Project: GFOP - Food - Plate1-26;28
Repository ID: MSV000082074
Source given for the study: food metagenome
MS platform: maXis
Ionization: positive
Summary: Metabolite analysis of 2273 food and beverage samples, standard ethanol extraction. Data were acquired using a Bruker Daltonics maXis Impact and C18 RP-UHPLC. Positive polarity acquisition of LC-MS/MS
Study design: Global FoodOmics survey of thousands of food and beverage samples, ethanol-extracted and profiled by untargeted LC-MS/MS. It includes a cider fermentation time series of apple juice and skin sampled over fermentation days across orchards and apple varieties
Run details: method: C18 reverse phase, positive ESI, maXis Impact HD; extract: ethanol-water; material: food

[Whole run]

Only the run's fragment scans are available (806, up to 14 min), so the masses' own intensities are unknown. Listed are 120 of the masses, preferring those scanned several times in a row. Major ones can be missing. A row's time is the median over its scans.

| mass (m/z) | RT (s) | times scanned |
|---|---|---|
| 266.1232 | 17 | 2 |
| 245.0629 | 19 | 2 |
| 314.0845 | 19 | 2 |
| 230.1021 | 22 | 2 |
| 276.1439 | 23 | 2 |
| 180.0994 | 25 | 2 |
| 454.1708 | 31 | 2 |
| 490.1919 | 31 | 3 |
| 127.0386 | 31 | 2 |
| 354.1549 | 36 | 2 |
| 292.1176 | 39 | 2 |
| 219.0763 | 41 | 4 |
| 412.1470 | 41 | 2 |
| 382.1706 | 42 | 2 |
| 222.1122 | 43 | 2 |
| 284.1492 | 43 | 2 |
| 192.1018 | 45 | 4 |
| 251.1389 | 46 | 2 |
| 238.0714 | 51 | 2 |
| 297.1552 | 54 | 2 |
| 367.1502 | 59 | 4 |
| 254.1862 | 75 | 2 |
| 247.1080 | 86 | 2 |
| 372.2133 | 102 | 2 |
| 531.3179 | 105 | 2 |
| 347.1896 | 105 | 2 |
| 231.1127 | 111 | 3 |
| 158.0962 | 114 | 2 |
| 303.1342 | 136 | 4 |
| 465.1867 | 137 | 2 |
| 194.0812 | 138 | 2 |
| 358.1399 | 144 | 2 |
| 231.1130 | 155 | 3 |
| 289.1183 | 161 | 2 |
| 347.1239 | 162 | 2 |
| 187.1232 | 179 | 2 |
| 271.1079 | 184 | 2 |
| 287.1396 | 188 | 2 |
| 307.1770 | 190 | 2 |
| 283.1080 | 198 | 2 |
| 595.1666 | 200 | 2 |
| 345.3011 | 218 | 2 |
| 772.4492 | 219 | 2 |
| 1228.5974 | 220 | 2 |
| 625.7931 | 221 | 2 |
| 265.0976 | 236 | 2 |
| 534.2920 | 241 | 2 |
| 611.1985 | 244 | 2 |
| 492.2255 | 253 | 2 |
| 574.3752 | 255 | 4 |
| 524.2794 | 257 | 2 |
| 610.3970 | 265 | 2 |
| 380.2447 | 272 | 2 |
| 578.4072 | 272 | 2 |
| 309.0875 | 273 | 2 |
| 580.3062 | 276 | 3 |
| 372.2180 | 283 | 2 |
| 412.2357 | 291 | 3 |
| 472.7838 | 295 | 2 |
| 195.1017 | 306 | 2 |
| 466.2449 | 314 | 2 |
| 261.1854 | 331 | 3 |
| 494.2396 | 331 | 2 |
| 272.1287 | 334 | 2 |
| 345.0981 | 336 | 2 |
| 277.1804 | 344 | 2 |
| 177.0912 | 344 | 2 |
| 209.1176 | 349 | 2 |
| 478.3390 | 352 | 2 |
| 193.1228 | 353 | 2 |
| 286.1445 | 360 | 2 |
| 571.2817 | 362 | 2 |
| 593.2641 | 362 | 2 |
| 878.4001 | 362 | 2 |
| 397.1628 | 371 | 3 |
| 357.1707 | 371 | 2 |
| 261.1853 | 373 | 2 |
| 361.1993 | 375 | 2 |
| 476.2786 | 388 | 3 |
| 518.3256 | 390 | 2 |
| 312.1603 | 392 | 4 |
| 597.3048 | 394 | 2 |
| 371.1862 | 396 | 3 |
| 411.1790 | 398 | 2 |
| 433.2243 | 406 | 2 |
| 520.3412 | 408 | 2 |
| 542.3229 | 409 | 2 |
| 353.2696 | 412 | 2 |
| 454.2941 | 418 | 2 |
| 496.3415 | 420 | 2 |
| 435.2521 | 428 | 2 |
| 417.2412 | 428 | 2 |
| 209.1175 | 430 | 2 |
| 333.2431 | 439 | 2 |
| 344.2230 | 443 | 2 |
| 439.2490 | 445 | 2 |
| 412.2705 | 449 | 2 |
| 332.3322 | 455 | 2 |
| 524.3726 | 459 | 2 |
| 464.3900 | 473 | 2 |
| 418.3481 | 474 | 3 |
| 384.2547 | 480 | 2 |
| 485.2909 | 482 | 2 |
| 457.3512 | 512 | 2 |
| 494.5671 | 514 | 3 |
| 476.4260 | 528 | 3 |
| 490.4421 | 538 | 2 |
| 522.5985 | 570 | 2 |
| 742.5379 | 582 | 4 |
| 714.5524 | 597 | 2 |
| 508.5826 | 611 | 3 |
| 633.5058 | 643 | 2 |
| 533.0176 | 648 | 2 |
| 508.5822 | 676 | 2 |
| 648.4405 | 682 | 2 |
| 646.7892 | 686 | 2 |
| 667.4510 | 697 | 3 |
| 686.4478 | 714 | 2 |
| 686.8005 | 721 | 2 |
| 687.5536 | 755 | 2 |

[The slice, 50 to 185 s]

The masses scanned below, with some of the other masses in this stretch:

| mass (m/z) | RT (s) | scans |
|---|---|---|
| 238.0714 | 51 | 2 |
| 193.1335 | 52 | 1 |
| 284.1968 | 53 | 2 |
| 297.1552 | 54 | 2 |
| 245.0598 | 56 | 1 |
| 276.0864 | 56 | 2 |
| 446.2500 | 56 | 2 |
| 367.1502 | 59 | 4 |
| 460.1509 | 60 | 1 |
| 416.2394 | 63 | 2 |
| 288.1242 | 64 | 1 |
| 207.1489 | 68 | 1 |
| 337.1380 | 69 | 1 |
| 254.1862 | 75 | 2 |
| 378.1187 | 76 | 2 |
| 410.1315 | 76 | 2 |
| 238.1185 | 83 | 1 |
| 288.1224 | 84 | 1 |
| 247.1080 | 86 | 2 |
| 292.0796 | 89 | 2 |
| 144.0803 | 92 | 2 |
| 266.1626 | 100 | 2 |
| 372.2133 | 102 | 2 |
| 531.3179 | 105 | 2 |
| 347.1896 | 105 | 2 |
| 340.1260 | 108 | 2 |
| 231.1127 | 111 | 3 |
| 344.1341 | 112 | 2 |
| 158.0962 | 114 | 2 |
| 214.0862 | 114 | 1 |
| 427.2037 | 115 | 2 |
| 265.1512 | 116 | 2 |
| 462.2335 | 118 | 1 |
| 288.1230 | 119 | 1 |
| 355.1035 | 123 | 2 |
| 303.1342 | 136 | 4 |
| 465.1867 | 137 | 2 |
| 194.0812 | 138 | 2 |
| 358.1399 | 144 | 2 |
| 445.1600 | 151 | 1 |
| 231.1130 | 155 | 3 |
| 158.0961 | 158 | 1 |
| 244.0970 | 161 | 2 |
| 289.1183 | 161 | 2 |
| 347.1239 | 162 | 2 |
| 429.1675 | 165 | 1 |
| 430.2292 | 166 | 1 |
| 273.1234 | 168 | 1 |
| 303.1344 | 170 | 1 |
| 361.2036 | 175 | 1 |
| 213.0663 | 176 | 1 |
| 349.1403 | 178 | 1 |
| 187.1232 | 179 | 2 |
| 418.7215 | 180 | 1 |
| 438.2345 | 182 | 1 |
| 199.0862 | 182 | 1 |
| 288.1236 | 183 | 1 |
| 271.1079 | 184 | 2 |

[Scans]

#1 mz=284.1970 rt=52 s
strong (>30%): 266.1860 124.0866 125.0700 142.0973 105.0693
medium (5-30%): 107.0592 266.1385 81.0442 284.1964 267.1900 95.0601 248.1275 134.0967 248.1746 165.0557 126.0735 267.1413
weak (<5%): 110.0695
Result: Likely formula C14H25N3O3 ([M+H]+, ion C14H26N3O3+).
Annotated peaks:
- 81.0442 C4H5N2+
- 95.0601 C5H7N2+
- 105.0693 C8H9+
- 124.0866 C6H10N3+
- 125.0700 C6H9N2O+
- 134.0967 C9H12N+
- 142.0973 C6H12N3O+
- 266.1860 C14H24N3O2+
- 284.1964 C14H26N3O3+ (precursor)
Possible structures for C14H25N3O3 [M+H]+ (probability):
- CCCCCC(O)CC(=O)NC(CO)Cc1cnc[nH]1 (in silico), p=0.07
- CCC(O)CCCCC(=O)NC(CO)Cc1cnc[nH]1 (in silico), p=0.03
- O=C(CCCCCCCO)NC(CO)Cc1cnc[nH]1 (in silico), p=0.03
- none of these, p=0.87

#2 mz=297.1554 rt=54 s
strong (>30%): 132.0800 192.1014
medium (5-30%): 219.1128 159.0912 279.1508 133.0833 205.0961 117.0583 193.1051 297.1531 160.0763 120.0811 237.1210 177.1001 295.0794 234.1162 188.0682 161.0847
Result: Best ion formula, uncertain: C13H21N4O4+.
Annotated peaks:
- 120.0811 C8H10N+
- 132.0800 C9H10N+
- 159.0912 C10H11N2+
- 160.0763 C10H10NO+
- 192.1014 C11H14NO2+
- 219.1128 C12H15N2O2+
- 297.1531 C13H21N4O4+ (precursor)
Possible structures for C13H20N4O4 [M+H]+ (probability):
- COC(=O)C(CCCNC(=N)N)n1c(C=O)ccc1CO (in silico), p=0.15
- none of these, p=0.85

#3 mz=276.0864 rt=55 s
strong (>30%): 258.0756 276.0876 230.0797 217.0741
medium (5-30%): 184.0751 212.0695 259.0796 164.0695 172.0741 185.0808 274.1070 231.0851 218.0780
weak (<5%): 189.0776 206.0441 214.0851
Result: Precursor loses H2O to 258.0756, CH2O2 to 230.0797, CH2O2 + H2O to 212.0695. No confident formula. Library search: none.

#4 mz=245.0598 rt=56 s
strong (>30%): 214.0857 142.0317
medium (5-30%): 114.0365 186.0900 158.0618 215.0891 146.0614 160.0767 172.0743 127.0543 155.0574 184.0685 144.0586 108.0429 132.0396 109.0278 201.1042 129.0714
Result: Best ion formula, uncertain: C9H13N2O4S+. Much of the strong signal is not assigned to this ion.

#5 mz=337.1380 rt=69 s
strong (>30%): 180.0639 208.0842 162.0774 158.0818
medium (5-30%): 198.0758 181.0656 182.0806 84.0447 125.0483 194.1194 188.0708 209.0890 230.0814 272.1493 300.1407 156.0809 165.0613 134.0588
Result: Best ion formula, uncertain: C14H22N2NaO6+. Another ion of the same compound would help confirm this.
Annotated peaks:
- 84.0447 C4H6NO+
- 156.0809 C11H10N+
- 158.0818 C7H12NO3+
- 180.0639 C7H11NNaO3+
- 182.0806 C9H12NO3+
- 188.0708 C11H10NO2+
- 198.0758 C9H12NO4+
- 208.0842 C10H12N2O3+•
- 230.0814 C13H12NO3+
- 272.1493 C13H22NO5+

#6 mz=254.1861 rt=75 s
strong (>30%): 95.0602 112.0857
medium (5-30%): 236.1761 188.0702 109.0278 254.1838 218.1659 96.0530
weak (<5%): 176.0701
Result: Likely formula C13H23N3O2 ([M+H]+, ion C13H24N3O2+). Likely class: Fatty Acyls.
Annotated peaks:
- 95.0602 C5H7N2+
- 109.0278 C6H5O2+
- 218.1659 C13H20N3+
- 236.1761 C13H22N3O+
- 254.1838 C13H24N3O2+ (precursor)
Possible structures for C13H23N3O2 [M+H]+ (probability):
- CCCCCC(O)CC(=O)NCCc1cnc[nH]1 (in silico), p=0.13
- none of these, p=0.87

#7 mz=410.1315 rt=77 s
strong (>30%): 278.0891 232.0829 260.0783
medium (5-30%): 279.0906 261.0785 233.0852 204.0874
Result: Best ion formula, uncertain: C16H20N5O8+.
Annotated peaks:
- 232.0829 C10H10N5O2+
- 260.0783 C11H10N5O3+
- 278.0891 C11H12N5O4+

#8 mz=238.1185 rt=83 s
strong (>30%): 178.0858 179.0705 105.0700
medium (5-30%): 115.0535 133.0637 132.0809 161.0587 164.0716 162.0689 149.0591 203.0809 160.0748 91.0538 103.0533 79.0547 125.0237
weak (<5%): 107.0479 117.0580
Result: Small ions: 132.0809 C9H10N+, 125.0237 C6H5O3+, 105.0700 C8H9+, 91.0538 C7H7+, 79.0547 C6H7+. Candidate ion formulas, none certain: C11H16N3O3+, score 0.29. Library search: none.

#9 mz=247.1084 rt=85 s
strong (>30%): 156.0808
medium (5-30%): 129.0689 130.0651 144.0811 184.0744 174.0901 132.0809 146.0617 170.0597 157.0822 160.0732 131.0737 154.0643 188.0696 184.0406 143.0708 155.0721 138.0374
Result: Likely formula C13H14N2O3 ([M+H]+, ion C13H15N2O3+).
Annotated peaks:
- 129.0689 C10H9+
- 130.0651 C9H8N+
- 132.0809 C9H10N+
- 143.0708 C7H11O3+
- 144.0811 C10H10N+
- 154.0643 C11H8N+
- 156.0808 C11H10N+
- 170.0597 C11H8NO+
- 188.0696 C11H10NO2+
Possible structures for C13H14N2O3 [M+H]+ (probability):
- O=C(O)C1Cc2c([nH]c3ccccc23)C(CO)N1, p=0.38
- 3-(2-acetyl-1H-indol-3-yl)-2-aminopropanoic acid, CC(=O)c1[nH]c2ccccc2c1CC(N)C(=O)O, p=0.04
- 3-(3-acetylindol-3-yl)-2-aminopropanoic acid, CC(=O)C1(CC(N)C(=O)O)C=Nc2ccccc21, p=0.03
- none of these, p=0.55

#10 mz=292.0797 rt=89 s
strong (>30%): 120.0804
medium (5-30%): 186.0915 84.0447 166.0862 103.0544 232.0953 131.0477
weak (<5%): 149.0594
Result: Small ions: 120.0804 C8H10N+, 103.0544 C8H7+, 84.0447 C4H6NO+. Candidate ion formulas, none certain: C12H15NNaO6+, score 0.10. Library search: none.

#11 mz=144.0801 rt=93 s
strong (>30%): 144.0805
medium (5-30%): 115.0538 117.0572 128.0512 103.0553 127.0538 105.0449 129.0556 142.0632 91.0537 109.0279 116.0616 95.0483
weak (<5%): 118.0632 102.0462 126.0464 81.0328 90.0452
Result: Precursor loses NH3 to 127.0538. Small ions: 127.0538 C10H7+, 115.0538 C9H7+, 91.0537 C7H7+. No confident formula. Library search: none.

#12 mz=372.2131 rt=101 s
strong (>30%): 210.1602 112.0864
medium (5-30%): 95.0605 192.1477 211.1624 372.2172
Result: Likely formula C17H29N3O6 ([M+H]+, ion C17H30N3O6+).
Annotated peaks:
- 95.0605 C5H7N2+
- 112.0864 C5H10N3+
- 210.1602 C11H20N3O+
- 372.2172 C17H30N3O6+ (precursor)
Possible structures for C17H29N3O6 [M+H]+ (probability):
- CCCCCC(=O)NCCc1cncn1C1OC(CO)C(O)C(O)C1O (in silico), p=0.13
- none of these, p=0.87

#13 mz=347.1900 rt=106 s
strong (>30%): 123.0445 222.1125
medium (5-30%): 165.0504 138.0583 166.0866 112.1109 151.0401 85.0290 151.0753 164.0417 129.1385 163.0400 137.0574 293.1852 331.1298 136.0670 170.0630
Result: Small ions: 129.1385 C7H17N2+, 123.0445 C7H7O2+, 85.0290 C4H5O2+. No confident formula. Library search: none.

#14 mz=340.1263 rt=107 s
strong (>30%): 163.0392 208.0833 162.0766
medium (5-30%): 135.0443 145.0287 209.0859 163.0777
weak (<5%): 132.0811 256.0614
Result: Likely formula C13H17N5O6 ([M+H]+, ion C13H18N5O6+). Likely class: Purine nucleosides.
Annotated peaks:
- 132.0811 C9H10N+
- 135.0443 C8H7O2+
- 145.0287 C9H5O2+
- 163.0392 C9H7O3+
- 208.0833 C8H10N5O2+
Possible structures for C13H17N5O6 [M+H]+ (probability):
- CC(Nc1ncnc2c1ncn2C1OC(CO)C(O)C1O)C(=O)O (in silico), p=0.19
- none of these, p=0.81

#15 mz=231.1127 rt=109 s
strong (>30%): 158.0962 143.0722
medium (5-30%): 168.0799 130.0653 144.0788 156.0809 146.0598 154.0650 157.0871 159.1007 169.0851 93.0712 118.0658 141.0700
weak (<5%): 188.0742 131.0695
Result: Level 2: Tetrahydroharman-3-carboxylic acid | C13H14N2O2 | [M+H]+ | O=C(O)C1Cc2c([nH]c3ccccc23)C(C)N1. Class: Harmala alkaloids.
Annotated peaks:
- 118.0658 C8H8N+
- 130.0653 C9H8N+ indolylmethyl (quinolinium)
- 143.0722 C10H9N+•
- 146.0598 C9H8NO+
- 154.0650 C11H8N+
- 156.0809 C11H10N+
- 158.0962 C11H12N+
- 168.0799 C12H10N+

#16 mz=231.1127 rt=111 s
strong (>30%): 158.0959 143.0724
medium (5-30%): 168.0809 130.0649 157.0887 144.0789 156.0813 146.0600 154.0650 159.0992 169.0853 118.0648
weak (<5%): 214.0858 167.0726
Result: [M+H]+ of Tetrahydroharman-3-carboxylic acid (C13H14N2O2); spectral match. c1cccc2[nH]c3c(c12)CC(C(=O)O)NC3C.
Annotated peaks:
- 118.0648 C8H8N+
- 130.0649 C9H8N+ indolylmethyl (quinolinium)
- 143.0724 C10H9N+•
- 146.0600 C9H8NO+
- 154.0650 C11H8N+
- 156.0813 C11H10N+
- 157.0887 C11H11N+•
- 158.0959 C11H12N+
- 168.0809 C12H10N+
- 214.0858 C13H12NO2+

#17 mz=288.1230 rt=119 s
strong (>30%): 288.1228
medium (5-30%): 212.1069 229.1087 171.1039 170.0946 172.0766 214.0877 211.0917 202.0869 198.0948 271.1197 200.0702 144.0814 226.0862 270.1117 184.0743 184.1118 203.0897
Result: Precursor loses H2O to 270.1117. No confident formula. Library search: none.

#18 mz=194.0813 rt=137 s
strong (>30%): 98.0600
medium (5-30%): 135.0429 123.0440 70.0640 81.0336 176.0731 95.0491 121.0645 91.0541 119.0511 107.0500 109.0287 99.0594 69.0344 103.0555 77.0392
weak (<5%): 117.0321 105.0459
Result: [M+H]+ of C10H11NO3; best candidate, uncertain: 1-[2-(furan-2-yl)-2-oxoethyl]pyrrolidin-2-one, O=C(CN1CCCC1=O)c1ccco1.
Annotated peaks:
- 69.0344 C4H5O+
- 77.0392 C6H5+
- 81.0336 C5H5O+
- 91.0541 C7H7+
- 95.0491 C6H7O+
- 98.0600 C5H8NO+
- 107.0500 C7H7O+
- 109.0287 C6H5O2+
- 121.0645 C8H9O+
- 123.0440 C7H7O2+
Possible structures for C10H11NO3 [M+H]+ (probability):
- 1-[2-(furan-2-yl)-2-oxoethyl]pyrrolidin-2-one, O=C(CN1CCCC1=O)c1ccco1, p=0.61
- none of these, p=0.39

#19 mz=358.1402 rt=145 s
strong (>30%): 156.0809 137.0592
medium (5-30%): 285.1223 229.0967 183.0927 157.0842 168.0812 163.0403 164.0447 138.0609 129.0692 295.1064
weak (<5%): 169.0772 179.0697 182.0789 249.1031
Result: Best ion formula, uncertain: C18H20N3O5+.
Annotated peaks:
- 129.0692 C10H9+
- 137.0592 C8H9O2+
- 156.0809 C11H10N+
- 164.0447 C7H6N3O2+
- 168.0812 C12H10N+
- 179.0697 C10H11O3+
- 229.0967 C13H13N2O2+
- 249.1031 C16H13N2O+
- 285.1223 C16H17N2O3+

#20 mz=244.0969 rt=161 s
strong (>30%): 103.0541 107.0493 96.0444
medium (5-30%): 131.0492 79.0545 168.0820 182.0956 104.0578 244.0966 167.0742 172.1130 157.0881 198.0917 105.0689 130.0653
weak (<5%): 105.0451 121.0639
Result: Likely formula C14H13NO3 ([M+H]+, ion C14H14NO3+).
Annotated peaks:
- 79.0545 C6H7+
- 96.0444 C5H6NO+
- 103.0541 C8H7+
- 107.0493 C7H7O+
- 121.0639 C8H9O+
- 130.0653 C9H8N+
- 131.0492 C9H7O+
- 172.1130 C12H14N+
- 182.0956 C13H12N+
- 198.0917 C13H12NO+
- 244.0966 C14H14NO3+ (precursor)
Possible structures (probability):
- 3-phenyl-2-pyridin-2-yloxypropanoic acid, O=C(O)C(Cc1ccccc1)Oc1ccccn1 as [M+H]+, p=0.15
- 2-(2-formylpyrrol-1-yl)-3-phenylpropanoic acid, O=Cc1cccn1C(Cc1ccccc1)C(=O)O as [M+H]+, p=0.06
- 2-(3-hydroxypyridin-1-ium-1-yl)-3-phenylpropanoate, O=C(O)C(Cc1ccccc1)[n+]1cccc(O)c1 as [M]+, p=0.04
- 3-(4-oxo-1-pyridinyl)-2-phenylpropanoic acid, O=C(O)C(Cn1ccc(=O)cc1)c1ccccc1 as [M+H]+, p=0.04
- none of these, p=0.71

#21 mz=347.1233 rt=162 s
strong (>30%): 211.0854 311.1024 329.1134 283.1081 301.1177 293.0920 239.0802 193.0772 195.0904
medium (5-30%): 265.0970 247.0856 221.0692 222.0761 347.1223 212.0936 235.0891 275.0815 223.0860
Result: Likely formula C17H18N2O6 ([M+H]+, ion C17H19N2O6+).
Annotated peaks:
- 212.0936 C13H12N2O+•
- 221.0692 C11H11NO4+•
- 222.0761 C11H12NO4+
- 223.0860 C14H11N2O+
- 247.0856 C16H11N2O+
- 265.0970 C16H13N2O2+
- 275.0815 C17H11N2O2+
- 283.1081 C16H15N2O3+
- 293.0920 C17H13N2O3+
- 301.1177 C16H17N2O4+
- 311.1024 C17H15N2O4+
- 329.1134 C17H17N2O5+
- 347.1223 C17H19N2O6+ (precursor)
Possible structures for C17H18N2O6 [M+H]+ (probability):
- O=C(O)c1cc2c([nH]c3ccccc32)c(C(O)CC(O)C(O)CO)n1 (in silico), p=0.14
- none of these, p=0.86

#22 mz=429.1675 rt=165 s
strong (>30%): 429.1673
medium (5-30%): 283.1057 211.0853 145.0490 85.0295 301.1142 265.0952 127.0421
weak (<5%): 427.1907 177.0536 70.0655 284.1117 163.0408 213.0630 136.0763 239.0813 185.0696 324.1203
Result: Small ions: 136.0763 C8H10NO+, 70.0655 C4H8N+. No confident formula. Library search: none.

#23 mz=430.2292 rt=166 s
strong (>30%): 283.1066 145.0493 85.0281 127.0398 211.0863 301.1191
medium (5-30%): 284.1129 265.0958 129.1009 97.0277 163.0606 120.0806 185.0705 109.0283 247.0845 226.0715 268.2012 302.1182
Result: Best ion formula, uncertain: C17H36NO11+.

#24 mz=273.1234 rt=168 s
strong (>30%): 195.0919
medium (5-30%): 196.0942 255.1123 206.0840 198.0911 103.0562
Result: [M+H]+ of C15H16N2O3; best candidate, uncertain: 4-(9H-Pyrido[3,4-b]indol-1-yl)-1,2,4-butanetriol, OCC(O)CC(O)c1nccc2c1[nH]c1ccccc12. Likely class: Harmala alkaloids.
Annotated peaks:
- 195.0919 C13H11N2+
- 198.0911 C13H12NO+
- 255.1123 C15H15N2O2+
Possible structures for C15H16N2O3 [M+H]+ (probability):
- 4-(9H-Pyrido[3,4-b]indol-1-yl)-1,2,4-butanetriol, OCC(O)CC(O)c1nccc2c1[nH]c1ccccc12, p=0.54
- Cc1cnc(C(O)C(O)CO)c2[nH]c3ccccc3c12 (in silico), p=0.03
- none of these, p=0.43

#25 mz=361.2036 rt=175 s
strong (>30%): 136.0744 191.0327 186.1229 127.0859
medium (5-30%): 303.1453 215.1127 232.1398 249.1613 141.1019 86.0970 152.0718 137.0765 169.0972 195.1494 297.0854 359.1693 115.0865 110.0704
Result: Small ions: 141.1019 C7H13N2O+, 115.0865 C5H11N2O+, 86.0970 C5H12N+. No confident formula. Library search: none.

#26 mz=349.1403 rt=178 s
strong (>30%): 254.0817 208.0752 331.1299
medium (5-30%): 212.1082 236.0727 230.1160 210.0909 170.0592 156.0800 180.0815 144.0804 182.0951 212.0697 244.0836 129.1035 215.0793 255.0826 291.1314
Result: Likely formula C17H20N2O6 ([M+H]+, ion C17H21N2O6+).
Annotated peaks:
- 144.0804 C10H10N+
- 156.0800 C11H10N+
- 170.0592 C11H8NO+
- 180.0815 C13H10N+
- 208.0752 C14H10NO+
- 210.0909 C14H12NO+
- 212.0697 C13H10NO2+
- 215.0793 C9H13NO5+•
- 244.0836 C13H12N2O3+•
- 254.0817 C15H12NO3+
- 331.1299 C17H19N2O5+

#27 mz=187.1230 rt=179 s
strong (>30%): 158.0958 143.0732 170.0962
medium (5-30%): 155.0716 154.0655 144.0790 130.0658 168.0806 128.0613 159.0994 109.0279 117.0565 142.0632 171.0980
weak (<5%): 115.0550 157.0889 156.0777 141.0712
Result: [M+H]+ of C12H14N2; best candidate, uncertain: Tetrahydroharman, CC1NCCc2c1[nH]c1ccccc21.
Annotated peaks:
- 115.0550 C9H7+
- 128.0613 C10H8+•
- 130.0658 C9H8N+
- 143.0732 C10H9N+•
- 158.0958 C11H12N+
- 170.0962 C12H12N+
Possible structures for C12H14N2 [M+H]+ (probability):
- Tetrahydroharman, CC1NCCc2c1[nH]c1ccccc21, p=0.63
- 1-methyl-2,3,4,5-tetrahydro-1H-pyrido[4,3-b]indole, CC1NCCc2[nH]c3ccccc3c21, p=0.06
- none of these, p=0.31

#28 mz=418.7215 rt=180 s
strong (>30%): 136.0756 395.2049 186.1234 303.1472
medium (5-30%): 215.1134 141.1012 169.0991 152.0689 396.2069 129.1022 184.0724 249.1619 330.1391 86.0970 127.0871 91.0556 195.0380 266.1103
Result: Small ions: 136.0756 C8H10NO+, 129.1022 C6H13N2O+, 127.0871 C6H11N2O+, 86.0970 C5H12N+. No confident formula. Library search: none.

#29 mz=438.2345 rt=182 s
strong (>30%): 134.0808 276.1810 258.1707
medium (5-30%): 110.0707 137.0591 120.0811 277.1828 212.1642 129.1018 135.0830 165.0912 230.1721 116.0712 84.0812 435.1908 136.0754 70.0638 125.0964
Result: Best ion formula, uncertain: C19H36NO10+.
Annotated peaks:
- 84.0812 C5H10N+
- 116.0712 C5H10NO2+
- 120.0811 C8H10N+
- 125.0964 C8H13O+
- 134.0808 C5H12NO3+
- 136.0754 C8H10NO+
- 137.0591 C8H9O2+
- 165.0912 C10H13O2+
- 212.1642 C12H22NO2+
- 258.1707 C13H24NO4+
- 276.1810 C13H26NO5+

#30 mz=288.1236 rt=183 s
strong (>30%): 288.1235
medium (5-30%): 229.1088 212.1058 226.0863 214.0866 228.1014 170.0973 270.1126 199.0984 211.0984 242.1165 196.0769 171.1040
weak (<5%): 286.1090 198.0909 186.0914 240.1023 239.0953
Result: Precursor loses H2O to 270.1126, CH2O2 to 242.1165, C2H4O2 to 228.1014. No confident formula. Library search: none.

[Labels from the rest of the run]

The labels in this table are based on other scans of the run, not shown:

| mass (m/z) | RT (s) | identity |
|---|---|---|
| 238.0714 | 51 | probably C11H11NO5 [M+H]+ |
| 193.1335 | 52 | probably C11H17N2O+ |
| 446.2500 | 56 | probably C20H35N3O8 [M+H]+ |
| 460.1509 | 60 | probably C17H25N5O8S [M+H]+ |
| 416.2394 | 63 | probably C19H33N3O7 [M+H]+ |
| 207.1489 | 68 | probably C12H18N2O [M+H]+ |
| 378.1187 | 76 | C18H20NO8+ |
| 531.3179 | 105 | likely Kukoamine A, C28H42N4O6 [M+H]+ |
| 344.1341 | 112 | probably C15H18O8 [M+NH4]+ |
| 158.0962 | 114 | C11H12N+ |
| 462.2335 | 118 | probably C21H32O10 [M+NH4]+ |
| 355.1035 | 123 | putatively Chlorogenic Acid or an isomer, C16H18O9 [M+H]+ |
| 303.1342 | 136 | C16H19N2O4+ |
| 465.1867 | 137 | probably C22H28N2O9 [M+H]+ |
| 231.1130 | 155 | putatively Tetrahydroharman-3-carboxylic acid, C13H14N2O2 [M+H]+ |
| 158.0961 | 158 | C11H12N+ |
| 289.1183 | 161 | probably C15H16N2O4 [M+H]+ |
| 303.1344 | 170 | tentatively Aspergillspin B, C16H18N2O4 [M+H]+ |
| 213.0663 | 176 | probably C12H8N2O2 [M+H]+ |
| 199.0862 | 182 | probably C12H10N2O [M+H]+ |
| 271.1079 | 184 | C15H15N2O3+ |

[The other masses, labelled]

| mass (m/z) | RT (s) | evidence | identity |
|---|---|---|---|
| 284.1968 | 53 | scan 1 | probably C14H25N3O3 [M+H]+ |
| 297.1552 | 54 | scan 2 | tentatively C13H21N4O4+ |
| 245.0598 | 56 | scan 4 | tentatively C9H13N2O4S+ (the spectrum may be mixed) |
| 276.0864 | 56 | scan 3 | unknown |
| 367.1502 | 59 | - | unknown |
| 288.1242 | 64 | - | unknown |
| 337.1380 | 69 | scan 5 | tentatively C14H22N2NaO6+ |
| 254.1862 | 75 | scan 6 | probably C13H23N3O2 [M+H]+ |
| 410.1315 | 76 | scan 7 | tentatively C16H20N5O8+ |
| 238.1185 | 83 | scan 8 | unknown |
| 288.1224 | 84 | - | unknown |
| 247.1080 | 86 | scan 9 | probably C13H14N2O3 [M+H]+ |
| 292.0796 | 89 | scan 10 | unknown |
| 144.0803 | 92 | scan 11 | unknown |
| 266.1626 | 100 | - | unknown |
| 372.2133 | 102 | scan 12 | probably C17H29N3O6 [M+H]+ |
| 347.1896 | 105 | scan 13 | unknown |
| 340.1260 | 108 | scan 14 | probably C13H17N5O6 [M+H]+ |
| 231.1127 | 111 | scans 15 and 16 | putatively Tetrahydroharman-3-carboxylic acid, C13H14N2O2 [M+H]+ |
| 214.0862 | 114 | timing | probably [M+H-NH3]+ of the molecule that gives 231.1127 (putatively Tetrahydroharman-3-carboxylic acid) |
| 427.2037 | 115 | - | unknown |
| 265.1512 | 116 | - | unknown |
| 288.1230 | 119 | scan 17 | unknown |
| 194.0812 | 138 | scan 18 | tentatively 1-[2-(furan-2-yl)-2-oxoethyl]pyrrolidin-2-one, C10H11NO3 [M+H]+ |
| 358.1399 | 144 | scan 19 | tentatively C18H20N3O5+ |
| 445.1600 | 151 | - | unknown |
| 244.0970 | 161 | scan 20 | probably C14H13NO3 [M+H]+ |
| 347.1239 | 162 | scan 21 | probably C17H18N2O6 [M+H]+ |
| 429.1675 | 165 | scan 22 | unknown |
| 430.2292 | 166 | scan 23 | tentatively C17H36NO11+ |
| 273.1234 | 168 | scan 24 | tentatively 4-(9H-Pyrido[3,4-b]indol-1-yl)-1,2,4-butanetriol, C15H16N2O3 [M+H]+ |
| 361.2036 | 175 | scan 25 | unknown |
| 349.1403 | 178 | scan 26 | probably C17H20N2O6 [M+H]+ |
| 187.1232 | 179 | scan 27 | tentatively Tetrahydroharman, C12H14N2 [M+H]+ |
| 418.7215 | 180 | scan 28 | unknown |
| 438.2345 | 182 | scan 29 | tentatively C19H36NO10+ |
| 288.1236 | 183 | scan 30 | unknown |

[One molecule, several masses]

- At 111 s, 2 masses probably come from one molecule, putatively Tetrahydroharman-3-carboxylic acid (C13H14N2O2): 231.1127 [M+H]+ and 214.0862 [M+H-NH3]+.